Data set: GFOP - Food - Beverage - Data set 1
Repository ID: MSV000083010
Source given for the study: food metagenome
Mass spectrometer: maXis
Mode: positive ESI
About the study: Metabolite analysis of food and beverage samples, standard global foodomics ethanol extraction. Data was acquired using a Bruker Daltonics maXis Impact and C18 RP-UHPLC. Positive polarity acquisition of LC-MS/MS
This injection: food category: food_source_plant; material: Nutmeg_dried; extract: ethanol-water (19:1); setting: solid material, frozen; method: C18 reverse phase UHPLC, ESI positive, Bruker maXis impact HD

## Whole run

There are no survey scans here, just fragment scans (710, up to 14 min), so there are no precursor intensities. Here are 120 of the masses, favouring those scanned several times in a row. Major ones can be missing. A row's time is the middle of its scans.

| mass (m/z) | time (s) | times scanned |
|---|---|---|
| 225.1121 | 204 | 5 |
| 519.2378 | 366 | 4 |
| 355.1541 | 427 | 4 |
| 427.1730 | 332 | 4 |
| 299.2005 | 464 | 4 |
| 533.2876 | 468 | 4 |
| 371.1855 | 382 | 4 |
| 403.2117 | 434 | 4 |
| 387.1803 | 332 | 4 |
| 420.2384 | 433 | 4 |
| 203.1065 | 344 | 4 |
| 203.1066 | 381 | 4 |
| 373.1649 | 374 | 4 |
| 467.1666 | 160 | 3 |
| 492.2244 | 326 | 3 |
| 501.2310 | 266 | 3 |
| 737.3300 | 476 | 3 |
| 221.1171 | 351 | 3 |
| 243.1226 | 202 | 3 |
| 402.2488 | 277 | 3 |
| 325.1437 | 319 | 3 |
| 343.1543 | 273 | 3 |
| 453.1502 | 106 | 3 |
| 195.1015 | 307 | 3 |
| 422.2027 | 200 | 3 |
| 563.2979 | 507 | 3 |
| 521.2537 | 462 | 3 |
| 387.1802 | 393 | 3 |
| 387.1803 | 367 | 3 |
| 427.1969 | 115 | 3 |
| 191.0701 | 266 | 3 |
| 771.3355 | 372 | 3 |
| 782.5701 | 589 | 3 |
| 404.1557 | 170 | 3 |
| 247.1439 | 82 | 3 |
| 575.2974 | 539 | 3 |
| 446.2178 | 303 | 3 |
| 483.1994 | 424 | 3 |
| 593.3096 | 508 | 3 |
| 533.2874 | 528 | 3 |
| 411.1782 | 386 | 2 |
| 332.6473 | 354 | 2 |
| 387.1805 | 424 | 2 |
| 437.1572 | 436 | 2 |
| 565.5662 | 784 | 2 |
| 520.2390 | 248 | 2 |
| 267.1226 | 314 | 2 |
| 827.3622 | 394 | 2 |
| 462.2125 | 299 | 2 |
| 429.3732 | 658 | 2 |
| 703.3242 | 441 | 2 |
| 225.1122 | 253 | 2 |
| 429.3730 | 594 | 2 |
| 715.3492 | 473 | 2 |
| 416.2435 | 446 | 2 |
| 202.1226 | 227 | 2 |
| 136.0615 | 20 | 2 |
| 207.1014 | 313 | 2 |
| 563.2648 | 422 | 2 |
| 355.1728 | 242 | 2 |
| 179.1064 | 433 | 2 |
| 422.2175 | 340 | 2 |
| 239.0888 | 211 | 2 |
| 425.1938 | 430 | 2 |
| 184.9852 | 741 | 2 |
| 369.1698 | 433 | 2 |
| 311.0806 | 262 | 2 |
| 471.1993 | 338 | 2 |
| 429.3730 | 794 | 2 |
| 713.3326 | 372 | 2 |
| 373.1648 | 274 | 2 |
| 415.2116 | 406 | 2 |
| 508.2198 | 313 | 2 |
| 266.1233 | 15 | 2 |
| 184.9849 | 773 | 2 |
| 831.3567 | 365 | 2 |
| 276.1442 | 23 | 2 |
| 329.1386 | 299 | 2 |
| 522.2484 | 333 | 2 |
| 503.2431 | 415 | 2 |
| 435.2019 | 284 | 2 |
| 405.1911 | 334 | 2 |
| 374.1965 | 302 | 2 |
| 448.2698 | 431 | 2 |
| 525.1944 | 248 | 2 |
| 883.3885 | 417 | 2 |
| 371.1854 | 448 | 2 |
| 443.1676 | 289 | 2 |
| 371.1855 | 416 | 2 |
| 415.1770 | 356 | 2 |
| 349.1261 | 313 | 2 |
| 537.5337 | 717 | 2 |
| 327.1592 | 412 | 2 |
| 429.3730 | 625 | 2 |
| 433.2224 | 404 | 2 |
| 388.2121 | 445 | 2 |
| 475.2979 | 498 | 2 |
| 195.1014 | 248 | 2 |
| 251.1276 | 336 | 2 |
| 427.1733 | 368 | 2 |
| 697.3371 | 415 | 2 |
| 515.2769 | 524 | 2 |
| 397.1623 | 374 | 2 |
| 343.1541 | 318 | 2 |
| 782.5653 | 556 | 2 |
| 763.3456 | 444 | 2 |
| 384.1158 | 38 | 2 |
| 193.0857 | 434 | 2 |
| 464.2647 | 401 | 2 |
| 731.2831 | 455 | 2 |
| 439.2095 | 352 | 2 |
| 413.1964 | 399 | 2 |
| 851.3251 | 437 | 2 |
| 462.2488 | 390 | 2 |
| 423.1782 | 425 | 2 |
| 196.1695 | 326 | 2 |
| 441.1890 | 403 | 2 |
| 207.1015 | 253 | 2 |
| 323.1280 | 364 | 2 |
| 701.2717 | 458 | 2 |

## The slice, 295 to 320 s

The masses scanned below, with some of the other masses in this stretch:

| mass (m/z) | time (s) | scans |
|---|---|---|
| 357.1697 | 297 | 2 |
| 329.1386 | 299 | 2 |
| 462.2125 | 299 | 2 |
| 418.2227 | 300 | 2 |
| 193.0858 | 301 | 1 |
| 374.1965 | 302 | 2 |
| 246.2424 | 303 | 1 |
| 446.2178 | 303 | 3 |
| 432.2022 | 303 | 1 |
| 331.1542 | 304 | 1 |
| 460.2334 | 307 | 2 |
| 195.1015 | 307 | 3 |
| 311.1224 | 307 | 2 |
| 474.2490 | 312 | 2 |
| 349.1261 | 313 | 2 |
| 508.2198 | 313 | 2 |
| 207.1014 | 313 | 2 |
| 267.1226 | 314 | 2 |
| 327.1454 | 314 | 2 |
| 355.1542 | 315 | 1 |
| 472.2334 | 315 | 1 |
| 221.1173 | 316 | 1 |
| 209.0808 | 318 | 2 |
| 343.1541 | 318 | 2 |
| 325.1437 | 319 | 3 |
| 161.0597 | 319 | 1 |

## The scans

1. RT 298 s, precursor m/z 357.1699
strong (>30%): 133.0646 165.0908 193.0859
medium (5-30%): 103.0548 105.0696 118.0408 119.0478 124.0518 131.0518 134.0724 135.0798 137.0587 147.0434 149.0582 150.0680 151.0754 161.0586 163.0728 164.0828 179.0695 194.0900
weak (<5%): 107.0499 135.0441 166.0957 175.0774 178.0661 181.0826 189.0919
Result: Composition C21H25O5+; not identified further. Estimated probability 1.00.

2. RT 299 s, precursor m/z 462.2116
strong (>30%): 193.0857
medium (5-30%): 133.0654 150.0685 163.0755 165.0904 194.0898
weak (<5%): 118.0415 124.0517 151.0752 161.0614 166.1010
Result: C24H32NO8+; most likely C24H28O8 as [M+NH4]+. No structure assigned. Estimated probability 0.99.
Ranked candidates for C24H28O8 [M+NH4]+: 0.41 C=CCc1cc(OC)c(OC(C)C(OC(C)=O)c2cc(OC)c3c(c2)OCO3)c(OC)c1; 0.59 none of these

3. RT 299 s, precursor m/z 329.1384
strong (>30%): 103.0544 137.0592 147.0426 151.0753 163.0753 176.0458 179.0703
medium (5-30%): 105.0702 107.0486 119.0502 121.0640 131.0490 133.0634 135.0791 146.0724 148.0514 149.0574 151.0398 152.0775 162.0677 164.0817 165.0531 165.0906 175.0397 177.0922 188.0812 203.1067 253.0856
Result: Fragment formulas: 151.0753 C9H11O2+, 137.0592 C8H9O2+. Composition C19H21O5+; not identified further. Estimated probability 0.97.

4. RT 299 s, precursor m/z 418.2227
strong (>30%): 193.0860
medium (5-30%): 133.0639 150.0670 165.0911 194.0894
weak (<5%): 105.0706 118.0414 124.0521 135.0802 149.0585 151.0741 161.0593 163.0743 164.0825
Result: C23H32NO6+; most likely C23H28O6 as [M+NH4]+. No structure assigned. Estimated probability 0.71.
Ranked candidates for C23H28O6 [M+NH4]+: 0.04 C=CCc1cc(OC)c(OC(C)C(OC(C)=O)c2ccc(OC)cc2)c(OC)c1 (in silico); 0.04 C=CCc1cc(OC)c(OC(C)=Cc2cc(OC)c(OC)c(OC)c2)c(OC)c1 (in silico); 0.03 C=CCc1cc(OC)c(OC(C)Cc2ccc(OC(C)=O)c(OC)c2)c(OC)c1 (in silico); 0.89 none of these

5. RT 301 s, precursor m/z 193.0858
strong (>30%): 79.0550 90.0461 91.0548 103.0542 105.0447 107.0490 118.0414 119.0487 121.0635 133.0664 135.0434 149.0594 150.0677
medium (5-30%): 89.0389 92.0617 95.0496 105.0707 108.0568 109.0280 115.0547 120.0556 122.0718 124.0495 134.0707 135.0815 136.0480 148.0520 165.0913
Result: Peaks explained: 135.0434 C8H7O2+, 107.0490 C7H7O+. Composition C11H13O3+; not identified further. Estimated probability 0.99.
Ranked candidates for C11H12O3 [M+H]+: 0.15 2-(3,4-dimethoxyphenyl)prop-2-enal, C=C(C=O)c1ccc(OC)c(OC)c1; 0.85 none of these

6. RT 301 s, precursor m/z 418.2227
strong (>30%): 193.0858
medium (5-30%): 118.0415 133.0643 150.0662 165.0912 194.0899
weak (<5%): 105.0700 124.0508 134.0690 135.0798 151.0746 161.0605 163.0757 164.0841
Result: C23H32NO6+; most likely C23H28O6 as [M+NH4]+. No structure assigned. Estimated probability 0.71.
Ranked candidates for C23H28O6 [M+NH4]+: 0.04 C=CCc1cc(OC)c(OC(C)C(OC(C)=O)c2ccc(OC)cc2)c(OC)c1 (in silico); 0.04 C=CCc1cc(OC)c(OC(C)=Cc2cc(OC)c(OC)c(OC)c2)c(OC)c1 (in silico); 0.03 C=CCc1cc(OC)c(OC(C)Cc2ccc(OC(C)=O)c(OC)c2)c(OC)c1 (in silico); 0.89 none of these

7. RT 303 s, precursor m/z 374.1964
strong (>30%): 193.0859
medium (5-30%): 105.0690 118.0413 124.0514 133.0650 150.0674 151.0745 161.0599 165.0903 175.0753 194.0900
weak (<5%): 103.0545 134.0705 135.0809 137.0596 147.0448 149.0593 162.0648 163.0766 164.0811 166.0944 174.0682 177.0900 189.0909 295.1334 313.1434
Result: C21H28NO5+; most likely C21H24O5 as [M+NH4]+. No structure assigned. Estimated probability 0.96.

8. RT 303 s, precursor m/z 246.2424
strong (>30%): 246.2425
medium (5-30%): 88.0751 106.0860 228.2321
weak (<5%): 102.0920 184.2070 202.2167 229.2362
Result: Peaks explained: 228.2321 C14H30NO+, 202.2167 C12H28NO+. Composition C14H32NO2+; not identified further. Estimated probability 1.00. Likely class: Fatty Acyls.

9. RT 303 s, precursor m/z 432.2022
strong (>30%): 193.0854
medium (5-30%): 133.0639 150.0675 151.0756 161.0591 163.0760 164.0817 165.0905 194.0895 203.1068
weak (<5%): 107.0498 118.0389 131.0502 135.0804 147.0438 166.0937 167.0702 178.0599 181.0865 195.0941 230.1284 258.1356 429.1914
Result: [M+NH4]+ of C23H26O7; a weak lead is C=CCc1cc(OC)c(OC(C)C(OC(C)=O)c2ccc3c(c2)OCO3)c(OC)c1 or something close to it. Estimated probability 0.51.
Ranked candidates for C23H26O7 [M+NH4]+: 0.32 C=CCc1cc(OC)c(OC(C)C(OC(C)=O)c2ccc3c(c2)OCO3)c(OC)c1; 0.68 none of these

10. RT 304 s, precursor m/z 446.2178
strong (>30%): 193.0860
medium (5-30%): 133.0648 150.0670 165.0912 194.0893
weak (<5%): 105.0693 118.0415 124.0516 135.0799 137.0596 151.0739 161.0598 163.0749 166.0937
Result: C24H32NO7+; most likely C24H28O7 as [M+NH4]+. No structure assigned. Estimated probability 0.99. Likely class: Phenol esters.
Ranked candidates for C24H28O7 [M+NH4]+: 0.14 C=CCc1cc(OC)c(OC(C)C(OC(C)=O)c2ccc(OC(C)=O)cc2)c(OC)c1 (in silico); 0.86 none of these

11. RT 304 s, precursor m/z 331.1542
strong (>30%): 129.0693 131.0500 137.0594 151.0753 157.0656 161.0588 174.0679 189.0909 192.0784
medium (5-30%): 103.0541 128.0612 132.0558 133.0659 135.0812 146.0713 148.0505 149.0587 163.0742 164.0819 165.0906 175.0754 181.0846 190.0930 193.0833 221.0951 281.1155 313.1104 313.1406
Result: Peaks explained: 189.0909 C12H13O2+, 161.0588 C10H9O2+, 137.0594 C8H9O2+, 129.0693 C10H9+. C19H23O5+; most likely C19H22O5 as [M+H]+. No structure assigned. Estimated probability 0.83.
Ranked candidates for C19H22O5 [M+H]+: 0.14 Imperanene, COc1cc(C=CC(CO)Cc2ccc(O)c(OC)c2)ccc1O; 0.11 Fragransol B, COc1cc(C2Oc3c(OC)cc(CCO)cc3C2C)ccc1O; 0.75 none of these

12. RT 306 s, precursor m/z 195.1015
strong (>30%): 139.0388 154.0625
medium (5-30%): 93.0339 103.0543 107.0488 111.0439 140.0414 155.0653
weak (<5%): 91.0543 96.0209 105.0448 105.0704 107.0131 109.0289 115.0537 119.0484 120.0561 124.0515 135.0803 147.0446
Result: Composition C11H15O3+; not identified further. Estimated probability 1.00. Likely class: Phenols.

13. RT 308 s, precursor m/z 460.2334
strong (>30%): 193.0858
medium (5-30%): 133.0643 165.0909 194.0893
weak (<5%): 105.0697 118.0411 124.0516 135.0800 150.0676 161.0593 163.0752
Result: Peaks explained: 193.0858 C11H13O3+, 165.0909 C10H13O2+. Level 3: related to the [M+CH3CN+H]+ ion of Fragransin B2, COc1cc(C2OC(c3cc(OC)c(O)c(OC)c3)C(C)C2C)cc(OC)c1O, with +CH2 (+14.0157 Da). (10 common, 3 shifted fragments) That gives C23H30O7 ([M+CH3CN+H]+). Probably one more CH2 (methylated form or homolog); the site is not known. The formula is firmer than the structure.

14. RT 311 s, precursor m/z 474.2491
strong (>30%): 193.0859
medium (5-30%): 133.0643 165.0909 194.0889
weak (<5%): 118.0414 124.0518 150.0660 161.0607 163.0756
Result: C26H36NO7+; most likely C26H32O7 as [M+NH4]+. No structure assigned. Estimated probability 0.99.

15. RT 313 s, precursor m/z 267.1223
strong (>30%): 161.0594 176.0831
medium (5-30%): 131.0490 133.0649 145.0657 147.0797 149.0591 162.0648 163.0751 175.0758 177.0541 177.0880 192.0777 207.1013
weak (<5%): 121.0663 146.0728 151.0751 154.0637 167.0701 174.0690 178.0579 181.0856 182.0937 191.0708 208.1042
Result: Assigned product ions: 207.1013 C12H15O3+, 177.0541 C10H9O3+, 163.0751 C10H11O2+, 161.0594 C10H9O2+, 149.0591 C9H9O2+, 133.0649 C9H9O+. C14H19O5+; most likely C14H18O5 as [M+H]+. No structure assigned. Estimated probability 0.99.
Ranked candidates for C14H18O5 [M+H]+: 0.46 3',4',5'-Trimethoxycinnamyl alcohol acetate, COc1cc(C=CCOC(C)=O)cc(OC)c1OC; 0.05 1-(3,4,5-trimethoxyphenyl)prop-2-enyl acetate, C=CC(OC(C)=O)c1cc(OC)c(OC)c(OC)c1; 0.49 none of these

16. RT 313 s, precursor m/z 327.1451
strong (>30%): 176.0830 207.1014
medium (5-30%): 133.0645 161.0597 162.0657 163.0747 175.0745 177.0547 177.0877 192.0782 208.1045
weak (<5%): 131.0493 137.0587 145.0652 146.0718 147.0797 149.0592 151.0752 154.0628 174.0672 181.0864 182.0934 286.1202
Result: Probably not a sample metabolite as such: calcium adduct ion, CaC13H28O5Na+. Estimated probability 0.51.

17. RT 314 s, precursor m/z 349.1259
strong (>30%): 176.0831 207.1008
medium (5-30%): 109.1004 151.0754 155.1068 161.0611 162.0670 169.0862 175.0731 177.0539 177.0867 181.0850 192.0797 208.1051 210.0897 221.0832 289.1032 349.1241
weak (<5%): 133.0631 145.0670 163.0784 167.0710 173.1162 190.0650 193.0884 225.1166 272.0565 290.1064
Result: Best ion formula, uncertain: C16H22NaO7+. This ion alone may not settle the call. Estimated probability 0.52.

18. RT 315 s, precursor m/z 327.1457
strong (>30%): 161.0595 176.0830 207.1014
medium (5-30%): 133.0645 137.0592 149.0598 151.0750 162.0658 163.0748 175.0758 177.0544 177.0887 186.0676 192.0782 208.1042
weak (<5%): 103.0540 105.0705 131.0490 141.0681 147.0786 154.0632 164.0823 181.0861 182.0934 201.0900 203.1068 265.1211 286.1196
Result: Probably not a sample metabolite as such: calcium adduct ion, CaC13H28O5Na+. Estimated probability 0.51.

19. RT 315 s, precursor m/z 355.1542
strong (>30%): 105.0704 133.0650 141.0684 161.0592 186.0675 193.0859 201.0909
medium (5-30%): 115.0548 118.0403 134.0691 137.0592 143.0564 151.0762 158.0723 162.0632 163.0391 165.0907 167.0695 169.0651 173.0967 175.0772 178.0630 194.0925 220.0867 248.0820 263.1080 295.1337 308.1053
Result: Composition C21H23O5+; not identified further. Estimated probability 0.97.

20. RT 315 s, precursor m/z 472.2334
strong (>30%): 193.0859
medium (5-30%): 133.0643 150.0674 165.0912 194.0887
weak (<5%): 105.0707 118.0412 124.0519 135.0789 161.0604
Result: Composition C26H34NO7+; not identified further. Estimated probability 0.94.

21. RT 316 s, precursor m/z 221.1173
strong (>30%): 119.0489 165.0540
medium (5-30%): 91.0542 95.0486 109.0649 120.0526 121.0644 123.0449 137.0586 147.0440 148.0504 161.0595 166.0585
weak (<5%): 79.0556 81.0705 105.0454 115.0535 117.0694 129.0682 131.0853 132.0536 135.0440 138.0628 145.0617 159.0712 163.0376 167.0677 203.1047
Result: Peaks explained: 165.0540 C9H9O3+, 137.0586 C8H9O2+, 121.0644 C8H9O+, 119.0489 C8H7O+, 109.0649 C7H9O+, 91.0542 C7H7+. Composition C13H17O3+; not identified further. Estimated probability 1.00.

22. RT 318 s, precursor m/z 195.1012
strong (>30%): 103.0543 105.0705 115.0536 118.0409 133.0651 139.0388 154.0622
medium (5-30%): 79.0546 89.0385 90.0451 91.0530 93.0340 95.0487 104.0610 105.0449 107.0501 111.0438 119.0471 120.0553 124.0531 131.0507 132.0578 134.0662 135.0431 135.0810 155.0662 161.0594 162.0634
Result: Assigned product ions: 139.0388 C7H7O3+, 133.0651 C9H9O+. C11H15O3+; most likely C11H14O3 as [M+H]+. No structure assigned. Estimated probability 1.00.
Ranked candidates for C11H14O3 [M+H]+: 0.28 Methoxyeugenol, C=CCc1cc(OC)c(O)c(OC)c1; 0.05 1,2-dimethoxy-3-prop-2-enoxybenzene, C=CCOc1cccc(OC)c1OC; 0.04 2,4-dimethoxy-1-prop-2-enoxybenzene, C=CCOc1ccc(OC)cc1OC; 0.63 none of these

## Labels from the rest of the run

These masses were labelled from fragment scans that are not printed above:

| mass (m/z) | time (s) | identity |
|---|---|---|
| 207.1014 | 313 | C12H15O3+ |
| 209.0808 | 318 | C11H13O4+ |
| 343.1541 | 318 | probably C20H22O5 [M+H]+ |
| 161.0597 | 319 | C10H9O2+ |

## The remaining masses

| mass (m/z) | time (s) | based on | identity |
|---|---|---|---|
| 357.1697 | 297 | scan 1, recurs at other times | C21H25O5+ (perhaps background, or a peak's tail) |
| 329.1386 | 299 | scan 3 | C19H21O5+ |
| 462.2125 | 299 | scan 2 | probably C24H28O8 [M+NH4]+ |
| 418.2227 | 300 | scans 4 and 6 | probably C23H28O6 [M+NH4]+ |
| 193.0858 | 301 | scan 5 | C11H13O3+ |
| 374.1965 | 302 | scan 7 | probably C21H24O5 [M+NH4]+ |
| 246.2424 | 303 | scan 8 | C14H32NO2+ |
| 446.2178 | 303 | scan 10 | probably C24H28O7 [M+NH4]+ |
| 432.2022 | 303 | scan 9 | tentatively C=CCc1cc(OC)c(OC(C)C(OC(C)=O)c2ccc3c(c2)OCO3)c(OC)c1 or an isomer, C23H26O7 [M+NH4]+ |
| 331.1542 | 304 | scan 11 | probably C19H22O5 [M+H]+ |
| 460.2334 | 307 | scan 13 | probably C23H30O7 [M+CH3CN+H]+ |
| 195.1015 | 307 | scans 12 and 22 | probably C11H14O3 [M+H]+ |
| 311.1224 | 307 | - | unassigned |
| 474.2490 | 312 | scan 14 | probably C26H32O7 [M+NH4]+ |
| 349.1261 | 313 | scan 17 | tentatively C16H22NaO7+ |
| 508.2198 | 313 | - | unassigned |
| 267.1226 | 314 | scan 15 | probably C14H18O5 [M+H]+ |
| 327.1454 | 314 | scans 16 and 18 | probably a calcium adduct ion |
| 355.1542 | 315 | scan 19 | C21H23O5+ |
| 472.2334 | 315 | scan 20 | C26H34NO7+ |
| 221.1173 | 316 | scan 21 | C13H17O3+ |
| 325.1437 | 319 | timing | probably [M+H-H2O]+ of the molecule that gives 343.1541 (C20H22O5) |

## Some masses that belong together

- At 318 s, 2 masses probably come from one molecule, C20H22O5: 343.1541 [M+H]+ and 325.1437 [M+H-H2O]+.